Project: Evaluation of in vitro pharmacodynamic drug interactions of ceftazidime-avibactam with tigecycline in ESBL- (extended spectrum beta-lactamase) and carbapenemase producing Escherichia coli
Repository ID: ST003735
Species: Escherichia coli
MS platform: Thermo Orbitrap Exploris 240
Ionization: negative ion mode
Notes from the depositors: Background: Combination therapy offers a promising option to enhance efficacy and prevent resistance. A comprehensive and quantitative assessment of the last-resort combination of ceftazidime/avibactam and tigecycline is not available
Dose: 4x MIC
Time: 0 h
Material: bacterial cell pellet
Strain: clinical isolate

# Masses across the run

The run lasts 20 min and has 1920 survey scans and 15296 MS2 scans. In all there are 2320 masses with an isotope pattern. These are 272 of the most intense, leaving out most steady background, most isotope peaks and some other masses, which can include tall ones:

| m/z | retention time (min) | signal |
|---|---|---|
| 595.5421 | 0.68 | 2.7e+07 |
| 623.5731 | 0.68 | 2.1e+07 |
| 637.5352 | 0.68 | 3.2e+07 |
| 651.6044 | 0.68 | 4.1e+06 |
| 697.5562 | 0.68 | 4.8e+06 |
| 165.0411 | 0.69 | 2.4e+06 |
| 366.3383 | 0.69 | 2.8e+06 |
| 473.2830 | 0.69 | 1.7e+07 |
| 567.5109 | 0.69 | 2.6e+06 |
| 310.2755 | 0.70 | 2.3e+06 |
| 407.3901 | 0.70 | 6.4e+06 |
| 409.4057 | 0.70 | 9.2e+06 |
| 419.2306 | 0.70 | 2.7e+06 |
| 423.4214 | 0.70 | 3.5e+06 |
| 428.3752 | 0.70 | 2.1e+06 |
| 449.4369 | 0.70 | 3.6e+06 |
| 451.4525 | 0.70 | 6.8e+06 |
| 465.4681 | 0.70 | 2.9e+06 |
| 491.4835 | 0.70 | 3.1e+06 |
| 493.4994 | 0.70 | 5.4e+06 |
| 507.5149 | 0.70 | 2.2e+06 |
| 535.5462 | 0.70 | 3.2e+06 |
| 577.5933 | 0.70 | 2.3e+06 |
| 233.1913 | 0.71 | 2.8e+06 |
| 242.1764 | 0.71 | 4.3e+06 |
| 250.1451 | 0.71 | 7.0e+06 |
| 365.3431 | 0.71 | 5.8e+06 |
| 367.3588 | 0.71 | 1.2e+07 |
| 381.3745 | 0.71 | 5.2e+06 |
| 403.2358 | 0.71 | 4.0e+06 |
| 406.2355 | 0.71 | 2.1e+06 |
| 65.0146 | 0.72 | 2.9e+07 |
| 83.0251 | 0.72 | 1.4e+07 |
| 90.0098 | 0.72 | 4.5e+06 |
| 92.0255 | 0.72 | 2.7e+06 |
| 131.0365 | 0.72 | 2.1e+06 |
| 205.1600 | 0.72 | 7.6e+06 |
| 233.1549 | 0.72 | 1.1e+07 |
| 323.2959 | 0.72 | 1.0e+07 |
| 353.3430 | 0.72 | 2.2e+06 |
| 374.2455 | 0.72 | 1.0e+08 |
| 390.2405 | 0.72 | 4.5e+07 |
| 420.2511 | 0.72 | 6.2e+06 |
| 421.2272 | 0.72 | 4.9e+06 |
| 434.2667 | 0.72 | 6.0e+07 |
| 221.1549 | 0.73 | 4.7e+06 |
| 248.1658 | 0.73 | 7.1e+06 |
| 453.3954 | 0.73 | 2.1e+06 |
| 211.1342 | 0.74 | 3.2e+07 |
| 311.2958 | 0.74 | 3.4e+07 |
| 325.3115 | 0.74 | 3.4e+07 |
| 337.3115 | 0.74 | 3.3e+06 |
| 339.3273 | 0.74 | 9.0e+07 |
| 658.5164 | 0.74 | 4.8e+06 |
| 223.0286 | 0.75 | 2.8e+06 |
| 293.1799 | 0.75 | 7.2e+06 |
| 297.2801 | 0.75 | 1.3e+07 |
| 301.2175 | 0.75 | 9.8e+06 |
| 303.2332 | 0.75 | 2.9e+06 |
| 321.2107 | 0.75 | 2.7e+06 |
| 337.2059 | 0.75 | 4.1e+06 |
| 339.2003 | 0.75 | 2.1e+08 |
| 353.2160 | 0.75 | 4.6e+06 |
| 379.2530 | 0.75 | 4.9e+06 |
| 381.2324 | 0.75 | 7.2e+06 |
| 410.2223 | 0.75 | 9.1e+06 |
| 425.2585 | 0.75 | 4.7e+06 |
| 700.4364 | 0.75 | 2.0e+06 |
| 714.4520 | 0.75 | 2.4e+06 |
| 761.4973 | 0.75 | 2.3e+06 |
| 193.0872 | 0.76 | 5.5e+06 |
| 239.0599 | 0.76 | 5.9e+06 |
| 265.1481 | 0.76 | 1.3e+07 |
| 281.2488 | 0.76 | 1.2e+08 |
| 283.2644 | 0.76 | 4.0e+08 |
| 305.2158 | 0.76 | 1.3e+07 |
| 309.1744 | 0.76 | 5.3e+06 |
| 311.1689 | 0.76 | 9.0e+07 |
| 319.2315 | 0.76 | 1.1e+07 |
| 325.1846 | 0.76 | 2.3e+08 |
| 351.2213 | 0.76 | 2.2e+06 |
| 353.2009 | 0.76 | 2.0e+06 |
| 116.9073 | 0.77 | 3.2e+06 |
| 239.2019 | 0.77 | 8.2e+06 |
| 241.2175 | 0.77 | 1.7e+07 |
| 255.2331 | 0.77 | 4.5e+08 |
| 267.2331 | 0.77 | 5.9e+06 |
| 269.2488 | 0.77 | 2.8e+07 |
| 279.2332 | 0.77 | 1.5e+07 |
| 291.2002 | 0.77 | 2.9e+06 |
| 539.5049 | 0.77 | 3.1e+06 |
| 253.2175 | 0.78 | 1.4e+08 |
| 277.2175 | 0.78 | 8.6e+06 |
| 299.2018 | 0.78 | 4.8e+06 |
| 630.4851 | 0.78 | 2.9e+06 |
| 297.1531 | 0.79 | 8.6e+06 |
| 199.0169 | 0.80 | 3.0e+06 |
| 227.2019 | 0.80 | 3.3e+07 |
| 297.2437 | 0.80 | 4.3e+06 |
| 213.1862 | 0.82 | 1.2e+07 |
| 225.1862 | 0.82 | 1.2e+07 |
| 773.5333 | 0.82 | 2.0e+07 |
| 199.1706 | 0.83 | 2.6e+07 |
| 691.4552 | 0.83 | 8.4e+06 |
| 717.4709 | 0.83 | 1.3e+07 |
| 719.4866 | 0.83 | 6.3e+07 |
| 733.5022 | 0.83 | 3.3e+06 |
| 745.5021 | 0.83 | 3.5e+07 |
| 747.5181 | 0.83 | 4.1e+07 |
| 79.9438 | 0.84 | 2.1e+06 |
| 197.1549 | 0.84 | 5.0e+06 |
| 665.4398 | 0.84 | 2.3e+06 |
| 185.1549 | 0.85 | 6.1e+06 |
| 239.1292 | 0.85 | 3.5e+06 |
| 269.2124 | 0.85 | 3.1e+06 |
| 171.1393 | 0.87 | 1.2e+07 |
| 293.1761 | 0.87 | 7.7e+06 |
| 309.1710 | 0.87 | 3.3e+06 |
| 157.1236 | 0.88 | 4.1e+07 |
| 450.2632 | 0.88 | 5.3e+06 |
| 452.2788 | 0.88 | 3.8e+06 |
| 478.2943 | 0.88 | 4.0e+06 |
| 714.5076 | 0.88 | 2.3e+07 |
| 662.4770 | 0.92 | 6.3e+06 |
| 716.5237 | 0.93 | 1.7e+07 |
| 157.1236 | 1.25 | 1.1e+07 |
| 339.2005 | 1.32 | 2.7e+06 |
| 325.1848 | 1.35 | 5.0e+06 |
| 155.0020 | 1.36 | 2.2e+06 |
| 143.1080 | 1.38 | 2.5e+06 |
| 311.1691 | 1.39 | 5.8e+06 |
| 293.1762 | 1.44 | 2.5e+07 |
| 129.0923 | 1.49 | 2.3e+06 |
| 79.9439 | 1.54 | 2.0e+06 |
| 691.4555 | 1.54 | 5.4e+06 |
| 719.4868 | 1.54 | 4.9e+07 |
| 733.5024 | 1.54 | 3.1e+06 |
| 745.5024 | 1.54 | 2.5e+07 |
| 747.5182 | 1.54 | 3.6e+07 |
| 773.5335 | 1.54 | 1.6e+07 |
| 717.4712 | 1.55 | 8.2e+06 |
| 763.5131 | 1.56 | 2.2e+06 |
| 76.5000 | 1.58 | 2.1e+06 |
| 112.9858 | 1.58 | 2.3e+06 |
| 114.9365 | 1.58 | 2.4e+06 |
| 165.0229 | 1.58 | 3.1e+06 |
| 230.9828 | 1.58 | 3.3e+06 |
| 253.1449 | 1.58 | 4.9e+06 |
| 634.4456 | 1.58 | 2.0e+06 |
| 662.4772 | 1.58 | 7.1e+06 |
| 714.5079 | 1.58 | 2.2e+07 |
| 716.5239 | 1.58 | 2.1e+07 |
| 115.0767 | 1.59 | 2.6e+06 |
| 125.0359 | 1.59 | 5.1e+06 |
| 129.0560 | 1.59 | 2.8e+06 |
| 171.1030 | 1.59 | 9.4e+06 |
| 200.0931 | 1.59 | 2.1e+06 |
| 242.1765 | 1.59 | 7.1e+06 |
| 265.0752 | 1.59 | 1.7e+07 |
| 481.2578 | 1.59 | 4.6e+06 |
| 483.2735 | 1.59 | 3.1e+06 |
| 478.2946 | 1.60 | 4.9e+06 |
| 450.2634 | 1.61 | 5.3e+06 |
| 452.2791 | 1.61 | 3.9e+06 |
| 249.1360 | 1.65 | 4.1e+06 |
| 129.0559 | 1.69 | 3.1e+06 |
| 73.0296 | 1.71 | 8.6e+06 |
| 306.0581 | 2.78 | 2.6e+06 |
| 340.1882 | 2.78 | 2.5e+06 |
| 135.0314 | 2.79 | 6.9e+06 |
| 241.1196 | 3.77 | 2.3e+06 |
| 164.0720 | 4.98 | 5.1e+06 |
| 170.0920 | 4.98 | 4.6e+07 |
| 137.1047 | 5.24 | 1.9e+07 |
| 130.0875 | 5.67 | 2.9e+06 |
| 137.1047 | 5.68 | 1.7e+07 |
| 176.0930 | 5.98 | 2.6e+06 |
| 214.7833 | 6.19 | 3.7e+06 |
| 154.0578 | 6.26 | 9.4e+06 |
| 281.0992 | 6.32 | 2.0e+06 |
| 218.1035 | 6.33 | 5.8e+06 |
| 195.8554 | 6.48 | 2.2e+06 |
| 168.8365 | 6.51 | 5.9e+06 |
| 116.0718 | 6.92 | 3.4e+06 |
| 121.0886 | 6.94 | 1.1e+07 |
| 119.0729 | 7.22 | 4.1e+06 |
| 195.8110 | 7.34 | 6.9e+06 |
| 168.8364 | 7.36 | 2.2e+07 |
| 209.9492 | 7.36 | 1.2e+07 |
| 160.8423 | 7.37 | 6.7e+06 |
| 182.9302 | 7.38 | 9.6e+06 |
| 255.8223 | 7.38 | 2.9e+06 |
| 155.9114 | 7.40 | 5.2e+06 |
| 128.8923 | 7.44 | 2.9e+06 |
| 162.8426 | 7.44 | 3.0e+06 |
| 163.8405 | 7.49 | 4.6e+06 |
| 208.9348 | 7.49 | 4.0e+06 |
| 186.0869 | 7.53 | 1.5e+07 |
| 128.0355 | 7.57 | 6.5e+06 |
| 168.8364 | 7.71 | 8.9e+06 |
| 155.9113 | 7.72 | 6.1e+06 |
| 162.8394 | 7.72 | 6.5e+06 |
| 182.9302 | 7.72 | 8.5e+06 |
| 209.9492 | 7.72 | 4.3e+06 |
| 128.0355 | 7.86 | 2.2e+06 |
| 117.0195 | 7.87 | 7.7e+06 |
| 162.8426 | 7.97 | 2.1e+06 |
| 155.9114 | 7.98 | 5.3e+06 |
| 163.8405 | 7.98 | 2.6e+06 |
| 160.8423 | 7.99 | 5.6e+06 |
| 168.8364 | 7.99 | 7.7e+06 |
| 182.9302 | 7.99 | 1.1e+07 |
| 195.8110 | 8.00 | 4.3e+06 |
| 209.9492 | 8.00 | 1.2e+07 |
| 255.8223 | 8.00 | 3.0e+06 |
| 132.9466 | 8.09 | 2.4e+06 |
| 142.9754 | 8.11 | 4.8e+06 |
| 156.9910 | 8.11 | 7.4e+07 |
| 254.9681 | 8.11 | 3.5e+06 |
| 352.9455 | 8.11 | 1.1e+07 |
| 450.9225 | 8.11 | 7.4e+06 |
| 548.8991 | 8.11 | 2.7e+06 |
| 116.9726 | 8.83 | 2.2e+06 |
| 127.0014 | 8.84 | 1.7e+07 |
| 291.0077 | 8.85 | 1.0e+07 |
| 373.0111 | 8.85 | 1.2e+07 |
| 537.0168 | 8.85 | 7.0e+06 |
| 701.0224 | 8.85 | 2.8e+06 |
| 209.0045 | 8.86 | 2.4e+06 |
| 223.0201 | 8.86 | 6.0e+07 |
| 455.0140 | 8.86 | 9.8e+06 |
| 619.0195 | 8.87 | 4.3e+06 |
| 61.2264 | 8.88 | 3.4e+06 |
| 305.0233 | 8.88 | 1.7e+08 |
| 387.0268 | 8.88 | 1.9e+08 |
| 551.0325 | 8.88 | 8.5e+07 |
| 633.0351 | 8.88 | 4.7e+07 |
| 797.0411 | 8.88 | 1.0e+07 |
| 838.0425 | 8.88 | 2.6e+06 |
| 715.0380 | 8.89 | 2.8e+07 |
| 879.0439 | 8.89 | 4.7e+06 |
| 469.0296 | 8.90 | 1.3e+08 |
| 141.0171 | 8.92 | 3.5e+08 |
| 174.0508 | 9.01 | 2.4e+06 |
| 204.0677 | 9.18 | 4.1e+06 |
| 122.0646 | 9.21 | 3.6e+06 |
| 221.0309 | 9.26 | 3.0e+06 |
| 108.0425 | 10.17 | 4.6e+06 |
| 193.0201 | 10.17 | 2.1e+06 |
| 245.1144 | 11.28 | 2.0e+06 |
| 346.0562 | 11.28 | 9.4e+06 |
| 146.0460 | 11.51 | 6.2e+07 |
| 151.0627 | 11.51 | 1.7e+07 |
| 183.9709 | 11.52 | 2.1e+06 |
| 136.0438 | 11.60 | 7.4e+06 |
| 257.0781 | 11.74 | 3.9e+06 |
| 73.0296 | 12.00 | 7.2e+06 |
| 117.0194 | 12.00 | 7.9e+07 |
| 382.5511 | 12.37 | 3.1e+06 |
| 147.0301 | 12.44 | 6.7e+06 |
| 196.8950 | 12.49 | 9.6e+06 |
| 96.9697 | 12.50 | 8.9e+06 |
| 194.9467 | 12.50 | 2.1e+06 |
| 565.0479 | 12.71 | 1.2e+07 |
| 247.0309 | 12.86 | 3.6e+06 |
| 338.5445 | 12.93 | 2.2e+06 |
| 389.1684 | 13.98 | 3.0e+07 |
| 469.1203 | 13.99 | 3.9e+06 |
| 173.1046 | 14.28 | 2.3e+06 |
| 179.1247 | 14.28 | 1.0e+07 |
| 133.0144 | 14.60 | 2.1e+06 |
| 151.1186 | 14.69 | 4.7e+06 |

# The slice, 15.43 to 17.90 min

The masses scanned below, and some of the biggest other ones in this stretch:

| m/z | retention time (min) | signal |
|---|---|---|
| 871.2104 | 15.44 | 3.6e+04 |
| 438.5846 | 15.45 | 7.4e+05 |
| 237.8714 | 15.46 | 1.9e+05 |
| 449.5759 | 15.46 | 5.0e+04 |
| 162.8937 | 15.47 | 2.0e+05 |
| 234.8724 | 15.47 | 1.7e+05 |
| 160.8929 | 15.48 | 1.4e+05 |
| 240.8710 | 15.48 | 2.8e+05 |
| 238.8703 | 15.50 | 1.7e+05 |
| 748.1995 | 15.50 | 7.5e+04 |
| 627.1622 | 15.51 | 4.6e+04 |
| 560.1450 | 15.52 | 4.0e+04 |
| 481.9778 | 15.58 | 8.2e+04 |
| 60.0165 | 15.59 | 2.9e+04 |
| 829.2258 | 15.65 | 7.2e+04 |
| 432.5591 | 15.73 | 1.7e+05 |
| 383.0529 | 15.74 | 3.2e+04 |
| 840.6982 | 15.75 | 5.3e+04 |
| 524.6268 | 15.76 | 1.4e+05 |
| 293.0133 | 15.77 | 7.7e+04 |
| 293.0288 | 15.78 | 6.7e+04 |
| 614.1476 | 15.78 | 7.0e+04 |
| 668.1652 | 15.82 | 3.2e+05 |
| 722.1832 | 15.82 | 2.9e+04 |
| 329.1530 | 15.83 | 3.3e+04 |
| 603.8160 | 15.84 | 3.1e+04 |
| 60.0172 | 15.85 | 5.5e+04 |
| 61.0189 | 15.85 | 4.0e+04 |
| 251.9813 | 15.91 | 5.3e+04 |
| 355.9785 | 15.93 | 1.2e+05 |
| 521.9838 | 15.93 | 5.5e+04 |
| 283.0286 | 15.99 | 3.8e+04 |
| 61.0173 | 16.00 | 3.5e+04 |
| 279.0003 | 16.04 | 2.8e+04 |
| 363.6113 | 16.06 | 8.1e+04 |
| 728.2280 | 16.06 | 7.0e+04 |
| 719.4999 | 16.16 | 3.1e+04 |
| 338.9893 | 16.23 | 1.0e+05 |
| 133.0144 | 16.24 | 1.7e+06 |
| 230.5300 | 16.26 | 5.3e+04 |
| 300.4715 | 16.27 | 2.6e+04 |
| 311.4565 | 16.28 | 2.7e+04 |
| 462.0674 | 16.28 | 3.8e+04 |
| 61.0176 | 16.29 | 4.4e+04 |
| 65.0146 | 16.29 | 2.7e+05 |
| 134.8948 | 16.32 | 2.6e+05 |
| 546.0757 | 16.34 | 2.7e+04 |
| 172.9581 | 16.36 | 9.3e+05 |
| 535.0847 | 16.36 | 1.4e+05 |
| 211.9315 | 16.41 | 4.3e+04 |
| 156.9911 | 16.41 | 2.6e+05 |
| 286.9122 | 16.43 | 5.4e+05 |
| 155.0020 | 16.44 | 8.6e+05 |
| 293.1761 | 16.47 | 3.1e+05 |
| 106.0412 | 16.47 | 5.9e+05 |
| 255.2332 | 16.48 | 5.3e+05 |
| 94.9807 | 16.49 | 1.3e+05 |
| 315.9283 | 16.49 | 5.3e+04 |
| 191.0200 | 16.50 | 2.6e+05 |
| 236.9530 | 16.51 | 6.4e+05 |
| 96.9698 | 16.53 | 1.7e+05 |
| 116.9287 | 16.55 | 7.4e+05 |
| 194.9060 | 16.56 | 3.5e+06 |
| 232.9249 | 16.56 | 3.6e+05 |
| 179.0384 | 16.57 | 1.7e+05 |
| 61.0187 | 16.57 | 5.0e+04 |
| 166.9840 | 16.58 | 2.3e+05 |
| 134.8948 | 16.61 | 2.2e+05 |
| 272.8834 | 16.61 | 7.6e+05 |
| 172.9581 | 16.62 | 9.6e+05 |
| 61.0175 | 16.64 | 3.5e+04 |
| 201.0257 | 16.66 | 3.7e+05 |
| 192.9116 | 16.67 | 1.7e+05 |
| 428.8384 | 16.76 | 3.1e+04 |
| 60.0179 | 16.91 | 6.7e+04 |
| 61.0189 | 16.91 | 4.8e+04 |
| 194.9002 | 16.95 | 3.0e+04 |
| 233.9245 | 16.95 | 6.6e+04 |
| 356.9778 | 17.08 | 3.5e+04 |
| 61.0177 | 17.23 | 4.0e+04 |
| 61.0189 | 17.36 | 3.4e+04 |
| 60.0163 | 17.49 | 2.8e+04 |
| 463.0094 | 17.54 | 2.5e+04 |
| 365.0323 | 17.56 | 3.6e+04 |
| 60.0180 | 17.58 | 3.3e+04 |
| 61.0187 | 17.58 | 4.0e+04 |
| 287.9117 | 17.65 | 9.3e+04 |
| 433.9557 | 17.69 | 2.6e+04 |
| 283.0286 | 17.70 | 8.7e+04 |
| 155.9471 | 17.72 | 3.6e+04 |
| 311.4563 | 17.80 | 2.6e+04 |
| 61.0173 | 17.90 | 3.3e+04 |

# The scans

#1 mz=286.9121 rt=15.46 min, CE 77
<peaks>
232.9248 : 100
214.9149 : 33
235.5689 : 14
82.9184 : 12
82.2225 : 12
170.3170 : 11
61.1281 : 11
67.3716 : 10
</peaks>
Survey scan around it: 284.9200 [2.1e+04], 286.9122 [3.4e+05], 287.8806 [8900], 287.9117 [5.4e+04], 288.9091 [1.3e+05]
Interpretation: Reads as inorganic or metal-containing ion. This scan alone may not settle the call. Estimated probability 0.78.

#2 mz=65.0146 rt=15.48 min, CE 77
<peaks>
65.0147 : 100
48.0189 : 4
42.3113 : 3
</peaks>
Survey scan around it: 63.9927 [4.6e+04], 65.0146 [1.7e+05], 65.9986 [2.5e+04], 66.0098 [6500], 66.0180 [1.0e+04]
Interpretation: Composition C3HN2-; not identified further. This scan alone may not settle the call.

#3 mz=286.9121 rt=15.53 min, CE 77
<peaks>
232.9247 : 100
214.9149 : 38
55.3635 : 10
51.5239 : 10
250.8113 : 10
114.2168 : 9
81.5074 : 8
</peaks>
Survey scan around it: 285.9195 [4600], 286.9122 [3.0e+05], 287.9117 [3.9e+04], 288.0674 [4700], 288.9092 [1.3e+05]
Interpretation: Reads as inorganic or metal-containing ion. This scan alone may not settle the call. Estimated probability 0.78.

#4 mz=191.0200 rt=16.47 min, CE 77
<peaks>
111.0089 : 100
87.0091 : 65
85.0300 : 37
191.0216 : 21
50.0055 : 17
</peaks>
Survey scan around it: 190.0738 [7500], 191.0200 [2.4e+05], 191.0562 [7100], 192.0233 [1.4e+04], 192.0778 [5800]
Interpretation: Likely Citric acid, O=C(O)CC(O)(CC(=O)O)C(=O)O or a close isomer (C6H8O7, [M-H]-). Estimated probability 0.90. Class: Carboxylic acids and derivatives.
Peaks: 85.0300 C4H5O2- | 87.0091 C3H3O3- | 111.0089 C5H3O3- (CH4O4 lost) | 191.0216 C6H7O7- (precursor)
Candidates for C6H8O7 [M-H]-, with the chance of each: 0.48 Citric acid, O=C(O)CC(O)(CC(=O)O)C(=O)O | 0.07 2-(dioxiran-3-ylmethyl)-2-hydroxybutanedioic acid, O=C(O)CC(O)(CC1OO1)C(=O)O | 0.03 2-(1-hydroperoxyethenyl)-2-hydroxybutanedioic acid, C=C(OO)C(O)(CC(=O)O)C(=O)O | 0.42 something else

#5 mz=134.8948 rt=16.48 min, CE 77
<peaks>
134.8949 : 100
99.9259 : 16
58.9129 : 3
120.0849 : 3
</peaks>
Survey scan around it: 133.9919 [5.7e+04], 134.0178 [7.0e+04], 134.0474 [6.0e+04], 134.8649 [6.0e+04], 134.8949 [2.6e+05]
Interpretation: Reads as inorganic or metal-containing ion. This scan alone may not settle the call. Estimated probability 0.78.

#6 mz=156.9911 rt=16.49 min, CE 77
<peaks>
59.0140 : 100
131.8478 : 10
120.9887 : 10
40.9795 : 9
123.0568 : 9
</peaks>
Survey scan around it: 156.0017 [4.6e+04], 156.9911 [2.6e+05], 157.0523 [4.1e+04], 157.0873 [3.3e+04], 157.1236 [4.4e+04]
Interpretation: Precursor loses H3PO4 to 59.0140.

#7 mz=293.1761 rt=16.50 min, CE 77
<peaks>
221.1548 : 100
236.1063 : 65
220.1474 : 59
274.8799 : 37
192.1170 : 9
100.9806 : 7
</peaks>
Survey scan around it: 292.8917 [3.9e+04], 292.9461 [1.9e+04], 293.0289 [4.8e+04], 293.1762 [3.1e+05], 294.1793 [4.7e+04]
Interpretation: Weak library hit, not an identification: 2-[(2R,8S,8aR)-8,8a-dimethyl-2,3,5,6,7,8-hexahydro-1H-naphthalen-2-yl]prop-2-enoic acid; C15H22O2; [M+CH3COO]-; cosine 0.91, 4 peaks. Candidate ion formulas, none certain: C17H25O4-, score 0.90.

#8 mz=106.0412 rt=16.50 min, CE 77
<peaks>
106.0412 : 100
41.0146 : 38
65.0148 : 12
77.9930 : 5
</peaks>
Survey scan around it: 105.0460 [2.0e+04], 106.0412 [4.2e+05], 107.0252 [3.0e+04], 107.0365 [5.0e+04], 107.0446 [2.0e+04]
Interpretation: C5H4N3-; most likely C5H5N3 as [M-H]-. No structure assigned. Estimated probability 0.89.
Peaks: 65.0148 C3HN2- (C2H3N lost) | 106.0412 C5H4N3- (precursor)

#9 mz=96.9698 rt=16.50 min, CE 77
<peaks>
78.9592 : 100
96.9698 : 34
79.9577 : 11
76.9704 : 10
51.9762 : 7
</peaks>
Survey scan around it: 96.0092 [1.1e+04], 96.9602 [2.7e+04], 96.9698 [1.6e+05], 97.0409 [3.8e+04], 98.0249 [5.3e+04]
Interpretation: Tentative composition CH2ClO3-. This scan alone may not settle the call. Estimated probability 0.88.
Peaks: 78.9592 CClO2- (H2O lost) | 96.9698 CH2ClO3- (precursor)
Candidates for CH3ClO3 [M-H]-, with the chance of each: 0.22 chloromethanetriol, OC(O)(O)Cl | 0.78 something else

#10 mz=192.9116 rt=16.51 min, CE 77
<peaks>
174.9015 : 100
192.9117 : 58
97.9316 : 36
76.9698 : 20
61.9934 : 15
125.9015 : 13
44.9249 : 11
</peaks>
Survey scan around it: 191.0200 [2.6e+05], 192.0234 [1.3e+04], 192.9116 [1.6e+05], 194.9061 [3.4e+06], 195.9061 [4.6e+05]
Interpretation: Reads as inorganic or metal-containing ion. This scan alone may not settle the call. Estimated probability 0.78.

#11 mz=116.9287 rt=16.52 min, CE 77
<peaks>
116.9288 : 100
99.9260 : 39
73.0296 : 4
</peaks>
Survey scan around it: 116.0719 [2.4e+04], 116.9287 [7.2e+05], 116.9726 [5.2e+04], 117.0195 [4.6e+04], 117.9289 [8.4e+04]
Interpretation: Reads as inorganic or metal-containing ion. Estimated probability 0.65.

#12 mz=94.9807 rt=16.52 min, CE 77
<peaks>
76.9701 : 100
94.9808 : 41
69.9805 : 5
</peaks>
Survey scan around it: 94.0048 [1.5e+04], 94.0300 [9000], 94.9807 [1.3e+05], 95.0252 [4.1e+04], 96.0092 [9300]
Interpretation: Composition CH3O3S-; not identified further. This scan alone may not settle the call. Estimated probability 0.98.
Peaks: 76.9701 CHO2S- (H2O lost) | 94.9808 CH3O3S- (precursor)
Candidates for CH4O3S [M-H]-, with the chance of each: 0.22 Methanesulfonic acid, CS(=O)(=O)O | 0.05 C=S(=O)(O)O | 0.03 hydroxymethanesulfinic acid, O=S(O)CO | 0.70 something else

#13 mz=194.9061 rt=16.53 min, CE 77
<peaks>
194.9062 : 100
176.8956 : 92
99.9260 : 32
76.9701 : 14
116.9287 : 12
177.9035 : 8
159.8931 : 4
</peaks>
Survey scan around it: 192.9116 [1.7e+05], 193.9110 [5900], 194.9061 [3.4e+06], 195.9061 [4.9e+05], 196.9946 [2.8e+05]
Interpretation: Reads as inorganic or metal-containing ion. Estimated probability 0.80.

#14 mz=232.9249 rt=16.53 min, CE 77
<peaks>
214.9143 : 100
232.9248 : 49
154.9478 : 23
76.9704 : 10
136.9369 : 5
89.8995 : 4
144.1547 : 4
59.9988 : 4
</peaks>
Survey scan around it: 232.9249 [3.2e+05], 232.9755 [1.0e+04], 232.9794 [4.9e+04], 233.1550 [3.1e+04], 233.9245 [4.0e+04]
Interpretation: Reads as inorganic or metal-containing ion. Estimated probability 0.80.

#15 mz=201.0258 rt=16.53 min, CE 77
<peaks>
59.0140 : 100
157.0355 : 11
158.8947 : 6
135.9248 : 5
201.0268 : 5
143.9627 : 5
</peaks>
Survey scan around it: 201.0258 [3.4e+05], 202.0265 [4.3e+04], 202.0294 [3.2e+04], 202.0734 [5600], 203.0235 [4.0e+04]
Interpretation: Candidate ion formulas, none certain: C5H13O4S2-, score 0.11. Precursor loses CO2 to 157.0355.

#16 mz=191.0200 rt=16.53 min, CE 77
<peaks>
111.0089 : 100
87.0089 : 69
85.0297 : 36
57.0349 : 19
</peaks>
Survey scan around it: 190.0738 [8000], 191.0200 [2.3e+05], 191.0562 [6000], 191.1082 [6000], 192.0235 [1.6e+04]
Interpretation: Likely Citric acid, O=C(O)CC(O)(CC(=O)O)C(=O)O or a close isomer (C6H8O7, [M-H]-). Estimated probability 0.79.
Peaks: 57.0349 C3H5O- | 85.0297 C4H5O2- | 87.0089 C3H3O3- | 111.0089 C5H3O3- (CH4O4 lost)
Candidates for C6H8O7 [M-H]-, with the chance of each: 0.47 Citric acid, O=C(O)CC(O)(CC(=O)O)C(=O)O | 0.53 something else

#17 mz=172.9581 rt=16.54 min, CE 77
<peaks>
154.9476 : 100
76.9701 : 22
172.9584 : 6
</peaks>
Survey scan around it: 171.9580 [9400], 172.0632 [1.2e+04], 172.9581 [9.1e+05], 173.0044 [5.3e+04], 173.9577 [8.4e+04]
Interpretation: Reads as inorganic or metal-containing ion. Estimated probability 0.80.

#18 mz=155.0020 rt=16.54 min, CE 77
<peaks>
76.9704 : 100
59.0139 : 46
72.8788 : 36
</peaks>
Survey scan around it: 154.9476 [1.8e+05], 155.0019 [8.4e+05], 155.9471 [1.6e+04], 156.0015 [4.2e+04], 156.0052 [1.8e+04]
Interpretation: Tentative composition C3H7O5S-. Estimated probability 0.89.
Peaks: 59.0139 C2H3O2- (CH4O3S lost) | 76.9704 CHO2S- (C2H6O3 lost)
Candidates for C3H8O5S [M-H]-, with the chance of each: 0.14 methyl 2,2-dihydroxyethanesulfonate, COS(=O)(=O)CC(O)O | 0.86 something else

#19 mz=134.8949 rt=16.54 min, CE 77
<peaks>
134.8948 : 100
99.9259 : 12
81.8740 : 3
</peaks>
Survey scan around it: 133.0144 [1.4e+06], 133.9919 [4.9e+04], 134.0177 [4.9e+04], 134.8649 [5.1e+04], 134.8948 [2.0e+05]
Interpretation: Reads as inorganic or metal-containing ion. This scan alone may not settle the call. Estimated probability 0.78.

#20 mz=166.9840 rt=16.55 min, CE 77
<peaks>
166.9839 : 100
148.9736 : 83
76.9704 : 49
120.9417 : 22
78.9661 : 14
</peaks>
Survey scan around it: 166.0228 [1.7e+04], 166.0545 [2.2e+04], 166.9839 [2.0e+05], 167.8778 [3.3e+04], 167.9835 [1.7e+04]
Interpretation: Reads as inorganic or metal-containing ion. Estimated probability 0.80.

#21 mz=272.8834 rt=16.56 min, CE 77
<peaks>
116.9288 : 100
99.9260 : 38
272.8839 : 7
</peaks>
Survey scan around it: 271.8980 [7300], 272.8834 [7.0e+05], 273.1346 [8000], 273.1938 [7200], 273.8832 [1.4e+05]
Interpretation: Reads as inorganic or metal-containing ion. This scan alone may not settle the call. Estimated probability 0.78.

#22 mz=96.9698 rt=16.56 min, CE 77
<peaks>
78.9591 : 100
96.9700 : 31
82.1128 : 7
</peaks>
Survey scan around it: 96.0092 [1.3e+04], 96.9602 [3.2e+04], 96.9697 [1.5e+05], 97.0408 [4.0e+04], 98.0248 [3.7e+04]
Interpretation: Tentative composition CH2ClO3-. This scan alone may not settle the call. Estimated probability 0.87.
Peaks: 78.9591 CClO2- (H2O lost) | 96.9700 CH2ClO3- (precursor)
Candidates for CH3ClO3 [M-H]-, with the chance of each: 0.21 chloromethanetriol, OC(O)(O)Cl | 0.79 something else

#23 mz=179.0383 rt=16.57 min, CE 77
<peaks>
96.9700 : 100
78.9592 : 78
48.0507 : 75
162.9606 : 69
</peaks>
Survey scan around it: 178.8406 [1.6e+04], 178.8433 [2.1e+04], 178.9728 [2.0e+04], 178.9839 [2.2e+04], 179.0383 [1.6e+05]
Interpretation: Reads as inorganic or metal-containing ion. Estimated probability 0.65.

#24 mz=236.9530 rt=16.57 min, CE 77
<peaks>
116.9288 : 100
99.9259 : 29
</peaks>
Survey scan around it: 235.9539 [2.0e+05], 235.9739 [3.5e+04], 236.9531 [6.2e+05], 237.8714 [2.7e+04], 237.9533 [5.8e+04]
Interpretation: Reads as metal adduct ion. Estimated probability 0.53.

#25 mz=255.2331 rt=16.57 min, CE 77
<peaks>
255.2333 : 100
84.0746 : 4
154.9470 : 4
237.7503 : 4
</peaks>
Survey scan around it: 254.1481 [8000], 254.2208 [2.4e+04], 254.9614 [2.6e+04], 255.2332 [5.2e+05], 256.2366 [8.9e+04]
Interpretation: Composition C16H31O2-; not identified further.

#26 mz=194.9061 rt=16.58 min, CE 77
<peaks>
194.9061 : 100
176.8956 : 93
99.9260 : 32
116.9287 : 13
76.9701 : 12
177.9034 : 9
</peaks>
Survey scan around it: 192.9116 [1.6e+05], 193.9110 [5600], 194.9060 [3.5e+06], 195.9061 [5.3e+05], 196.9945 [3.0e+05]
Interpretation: Reads as inorganic or metal-containing ion. Estimated probability 0.80.

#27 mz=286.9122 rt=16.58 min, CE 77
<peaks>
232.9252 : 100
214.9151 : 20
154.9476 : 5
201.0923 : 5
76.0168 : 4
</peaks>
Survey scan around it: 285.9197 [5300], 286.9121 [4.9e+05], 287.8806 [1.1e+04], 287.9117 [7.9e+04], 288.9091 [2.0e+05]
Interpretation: Reads as inorganic or metal-containing ion. This scan alone may not settle the call. Estimated probability 0.78.

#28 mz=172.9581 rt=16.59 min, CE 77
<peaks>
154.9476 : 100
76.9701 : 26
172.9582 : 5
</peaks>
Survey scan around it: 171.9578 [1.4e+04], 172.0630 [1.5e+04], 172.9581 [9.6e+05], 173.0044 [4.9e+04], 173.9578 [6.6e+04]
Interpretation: Tentative composition C2H5O5S2-. Another ion of the same compound would help confirm this. Estimated probability 0.60.
Peaks: 76.9701 CHO2S- (CH4O3S lost) | 154.9476 C2H3O4S2- (H2O lost) | 172.9582 C2H5O5S2- (precursor)

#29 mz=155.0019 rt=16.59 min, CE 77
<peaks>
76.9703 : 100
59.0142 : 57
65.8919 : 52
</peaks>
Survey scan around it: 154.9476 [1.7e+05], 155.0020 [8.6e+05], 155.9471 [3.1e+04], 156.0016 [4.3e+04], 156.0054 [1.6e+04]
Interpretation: Tentative composition C3H7O5S-. Estimated probability 0.89.
Peaks: 59.0142 C2H3O2- (CH4O3S lost) | 76.9703 CHO2S- (C2H6O3 lost)
Candidates for C3H8O5S [M-H]-, with the chance of each: 0.11 methyl 2,2-dihydroxyethanesulfonate, COS(=O)(=O)CC(O)O | 0.89 something else

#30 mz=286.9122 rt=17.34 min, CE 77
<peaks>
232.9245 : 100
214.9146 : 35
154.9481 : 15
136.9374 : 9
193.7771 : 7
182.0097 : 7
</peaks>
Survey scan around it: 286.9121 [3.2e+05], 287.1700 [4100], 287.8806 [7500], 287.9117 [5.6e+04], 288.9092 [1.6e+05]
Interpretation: Reads as inorganic or metal-containing ion. This scan alone may not settle the call. Estimated probability 0.78.

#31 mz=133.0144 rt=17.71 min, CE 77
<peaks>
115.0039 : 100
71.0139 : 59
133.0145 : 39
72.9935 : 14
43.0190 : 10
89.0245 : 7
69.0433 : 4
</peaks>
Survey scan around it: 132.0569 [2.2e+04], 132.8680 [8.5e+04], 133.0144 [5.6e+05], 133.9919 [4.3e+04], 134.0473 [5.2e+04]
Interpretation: [M-H]- of Malic acid (C4H6O5); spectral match. O=C(O)CC(O)C(=O)O.
Peaks: 43.0190 C2H3O- (C2H2O4 lost) | 71.0139 C3H3O2- (CH2O3 lost) | 72.9935 C2HO3- (C2H4O2 lost) | 89.0245 C3H5O3- (CO2 lost) | 115.0039 C4H3O4- (H2O lost) | 133.0145 C4H5O5- (precursor)

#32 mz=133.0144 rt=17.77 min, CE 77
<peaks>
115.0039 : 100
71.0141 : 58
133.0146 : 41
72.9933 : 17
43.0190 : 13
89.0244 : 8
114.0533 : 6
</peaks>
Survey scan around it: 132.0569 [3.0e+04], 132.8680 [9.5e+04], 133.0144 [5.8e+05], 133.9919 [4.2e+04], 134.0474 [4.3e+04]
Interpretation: [M-H]-, C4H6O5, O=C(O)CC(O)C(=O)O, Malic acid [level 2].
Peaks: 43.0190 C2H3O- (C2H2O4 lost) | 71.0141 C3H3O2- (CH2O3 lost) | 72.9933 C2HO3- (C2H4O2 lost) | 89.0244 C3H5O3- (CO2 lost) | 115.0039 C4H3O4- (H2O lost) | 133.0146 C4H5O5- (precursor)

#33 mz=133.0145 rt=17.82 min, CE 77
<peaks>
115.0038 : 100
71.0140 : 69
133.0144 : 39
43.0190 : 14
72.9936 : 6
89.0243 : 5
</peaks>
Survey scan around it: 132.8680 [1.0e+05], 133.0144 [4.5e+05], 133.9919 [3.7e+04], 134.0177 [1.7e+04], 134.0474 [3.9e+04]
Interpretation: [M-H]- of Malic acid (C4H6O5); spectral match. OC(CC(=O)O)C(=O)O.
Peaks: 43.0190 C2H3O- (C2H2O4 lost) | 71.0140 C3H3O2- (CH2O3 lost) | 72.9936 C2HO3- (C2H4O2 lost) | 89.0243 C3H5O3- (CO2 lost) | 115.0038 C4H3O4- (H2O lost) | 133.0144 C4H5O5- (precursor)

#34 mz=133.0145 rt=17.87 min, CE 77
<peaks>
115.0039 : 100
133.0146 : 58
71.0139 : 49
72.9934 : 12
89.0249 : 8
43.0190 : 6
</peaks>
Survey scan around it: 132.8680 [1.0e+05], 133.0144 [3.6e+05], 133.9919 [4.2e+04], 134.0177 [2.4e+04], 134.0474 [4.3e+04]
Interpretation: [M-H]- of Malic acid (C4H6O5); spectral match. O=C(O)CC(O)C(=O)O.
Peaks: 43.0190 C2H3O- (C2H2O4 lost) | 71.0139 C3H3O2- (CH2O3 lost) | 72.9934 C2HO3- (C2H4O2 lost) | 89.0249 C3H5O3- (CO2 lost) | 115.0039 C4H3O4- (H2O lost) | 133.0146 C4H5O5- (precursor)

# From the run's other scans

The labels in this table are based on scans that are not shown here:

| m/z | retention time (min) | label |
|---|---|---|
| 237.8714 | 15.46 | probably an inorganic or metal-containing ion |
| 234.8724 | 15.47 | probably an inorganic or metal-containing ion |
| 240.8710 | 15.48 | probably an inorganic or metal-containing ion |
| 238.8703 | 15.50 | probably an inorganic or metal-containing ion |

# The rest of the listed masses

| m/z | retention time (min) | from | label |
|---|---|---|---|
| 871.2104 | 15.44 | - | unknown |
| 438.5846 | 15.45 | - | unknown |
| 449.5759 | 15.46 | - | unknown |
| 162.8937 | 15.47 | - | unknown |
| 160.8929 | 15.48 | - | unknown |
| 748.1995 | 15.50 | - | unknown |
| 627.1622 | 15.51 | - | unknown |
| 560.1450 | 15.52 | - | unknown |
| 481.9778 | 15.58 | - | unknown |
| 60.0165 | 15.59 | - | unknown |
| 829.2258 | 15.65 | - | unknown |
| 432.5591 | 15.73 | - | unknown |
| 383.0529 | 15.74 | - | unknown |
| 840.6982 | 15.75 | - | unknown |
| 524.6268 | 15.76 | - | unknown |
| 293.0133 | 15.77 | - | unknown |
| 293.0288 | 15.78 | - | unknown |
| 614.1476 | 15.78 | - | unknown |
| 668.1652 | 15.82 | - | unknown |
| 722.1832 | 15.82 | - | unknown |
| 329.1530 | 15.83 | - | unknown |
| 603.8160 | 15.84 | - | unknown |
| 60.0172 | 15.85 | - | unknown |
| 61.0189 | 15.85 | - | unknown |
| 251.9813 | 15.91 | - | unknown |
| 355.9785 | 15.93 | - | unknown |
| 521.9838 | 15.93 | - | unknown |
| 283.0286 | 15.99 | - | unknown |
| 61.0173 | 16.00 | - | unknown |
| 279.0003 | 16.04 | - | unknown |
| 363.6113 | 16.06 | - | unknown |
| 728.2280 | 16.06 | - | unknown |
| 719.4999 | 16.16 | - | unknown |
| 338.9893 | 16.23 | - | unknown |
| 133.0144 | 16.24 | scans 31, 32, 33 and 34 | putatively Malic acid, C4H6O5 [M-H]- |
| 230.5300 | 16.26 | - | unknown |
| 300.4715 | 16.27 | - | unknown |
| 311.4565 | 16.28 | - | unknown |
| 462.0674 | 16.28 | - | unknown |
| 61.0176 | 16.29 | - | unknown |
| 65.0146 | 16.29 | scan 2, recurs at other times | probably C3HN2- (perhaps background, or a peak's tail) |
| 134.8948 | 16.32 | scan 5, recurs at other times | probably an inorganic or metal-containing ion (perhaps background, or a peak's tail) |
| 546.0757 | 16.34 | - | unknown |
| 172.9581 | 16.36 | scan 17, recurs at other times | probably an inorganic or metal-containing ion (perhaps background, or a peak's tail) |
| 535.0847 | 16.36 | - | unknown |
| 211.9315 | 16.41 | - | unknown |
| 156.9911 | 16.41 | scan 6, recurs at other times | unknown (perhaps background, or a peak's tail) |
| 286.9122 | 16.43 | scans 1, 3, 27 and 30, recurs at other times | probably an inorganic or metal-containing ion (perhaps background, or a peak's tail) |
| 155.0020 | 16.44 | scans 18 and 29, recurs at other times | tentatively C3H7O5S- (perhaps background, or a peak's tail) |
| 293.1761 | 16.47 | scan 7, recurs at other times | unknown (perhaps background, or a peak's tail) |
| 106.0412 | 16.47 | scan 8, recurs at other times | probably C5H5N3 [M-H]- (perhaps background, or a peak's tail) |
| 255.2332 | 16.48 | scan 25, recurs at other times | probably C16H31O2- (perhaps background, or a peak's tail) |
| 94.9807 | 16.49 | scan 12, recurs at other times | probably CH3O3S- (perhaps background, or a peak's tail) |
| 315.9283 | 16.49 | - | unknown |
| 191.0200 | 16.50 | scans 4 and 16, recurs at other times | likely Citric acid or an isomer, C6H8O7 [M-H]- (perhaps background, or a peak's tail) |
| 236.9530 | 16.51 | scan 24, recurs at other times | probably a metal adduct ion (perhaps background, or a peak's tail) |
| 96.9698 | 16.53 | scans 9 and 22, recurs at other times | tentatively CH2ClO3- (perhaps background, or a peak's tail) |
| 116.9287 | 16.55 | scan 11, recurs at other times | probably an inorganic or metal-containing ion (perhaps background, or a peak's tail) |
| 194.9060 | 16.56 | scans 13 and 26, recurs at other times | probably an inorganic or metal-containing ion (perhaps background, or a peak's tail) |
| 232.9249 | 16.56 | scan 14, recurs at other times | probably an inorganic or metal-containing ion (perhaps background, or a peak's tail) |
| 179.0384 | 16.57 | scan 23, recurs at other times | probably an inorganic or metal-containing ion (perhaps background, or a peak's tail) |
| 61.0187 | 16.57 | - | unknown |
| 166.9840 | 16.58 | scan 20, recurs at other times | probably an inorganic or metal-containing ion (perhaps background, or a peak's tail) |
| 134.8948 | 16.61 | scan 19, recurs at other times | probably an inorganic or metal-containing ion (perhaps background, or a peak's tail) |
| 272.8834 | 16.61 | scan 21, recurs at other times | probably an inorganic or metal-containing ion (perhaps background, or a peak's tail) |
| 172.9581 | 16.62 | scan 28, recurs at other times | tentatively C2H5O5S2- (perhaps background, or a peak's tail) |
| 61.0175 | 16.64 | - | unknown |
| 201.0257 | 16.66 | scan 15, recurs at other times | unknown (perhaps background, or a peak's tail) |
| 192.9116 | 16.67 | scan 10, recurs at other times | probably an inorganic or metal-containing ion (perhaps background, or a peak's tail) |
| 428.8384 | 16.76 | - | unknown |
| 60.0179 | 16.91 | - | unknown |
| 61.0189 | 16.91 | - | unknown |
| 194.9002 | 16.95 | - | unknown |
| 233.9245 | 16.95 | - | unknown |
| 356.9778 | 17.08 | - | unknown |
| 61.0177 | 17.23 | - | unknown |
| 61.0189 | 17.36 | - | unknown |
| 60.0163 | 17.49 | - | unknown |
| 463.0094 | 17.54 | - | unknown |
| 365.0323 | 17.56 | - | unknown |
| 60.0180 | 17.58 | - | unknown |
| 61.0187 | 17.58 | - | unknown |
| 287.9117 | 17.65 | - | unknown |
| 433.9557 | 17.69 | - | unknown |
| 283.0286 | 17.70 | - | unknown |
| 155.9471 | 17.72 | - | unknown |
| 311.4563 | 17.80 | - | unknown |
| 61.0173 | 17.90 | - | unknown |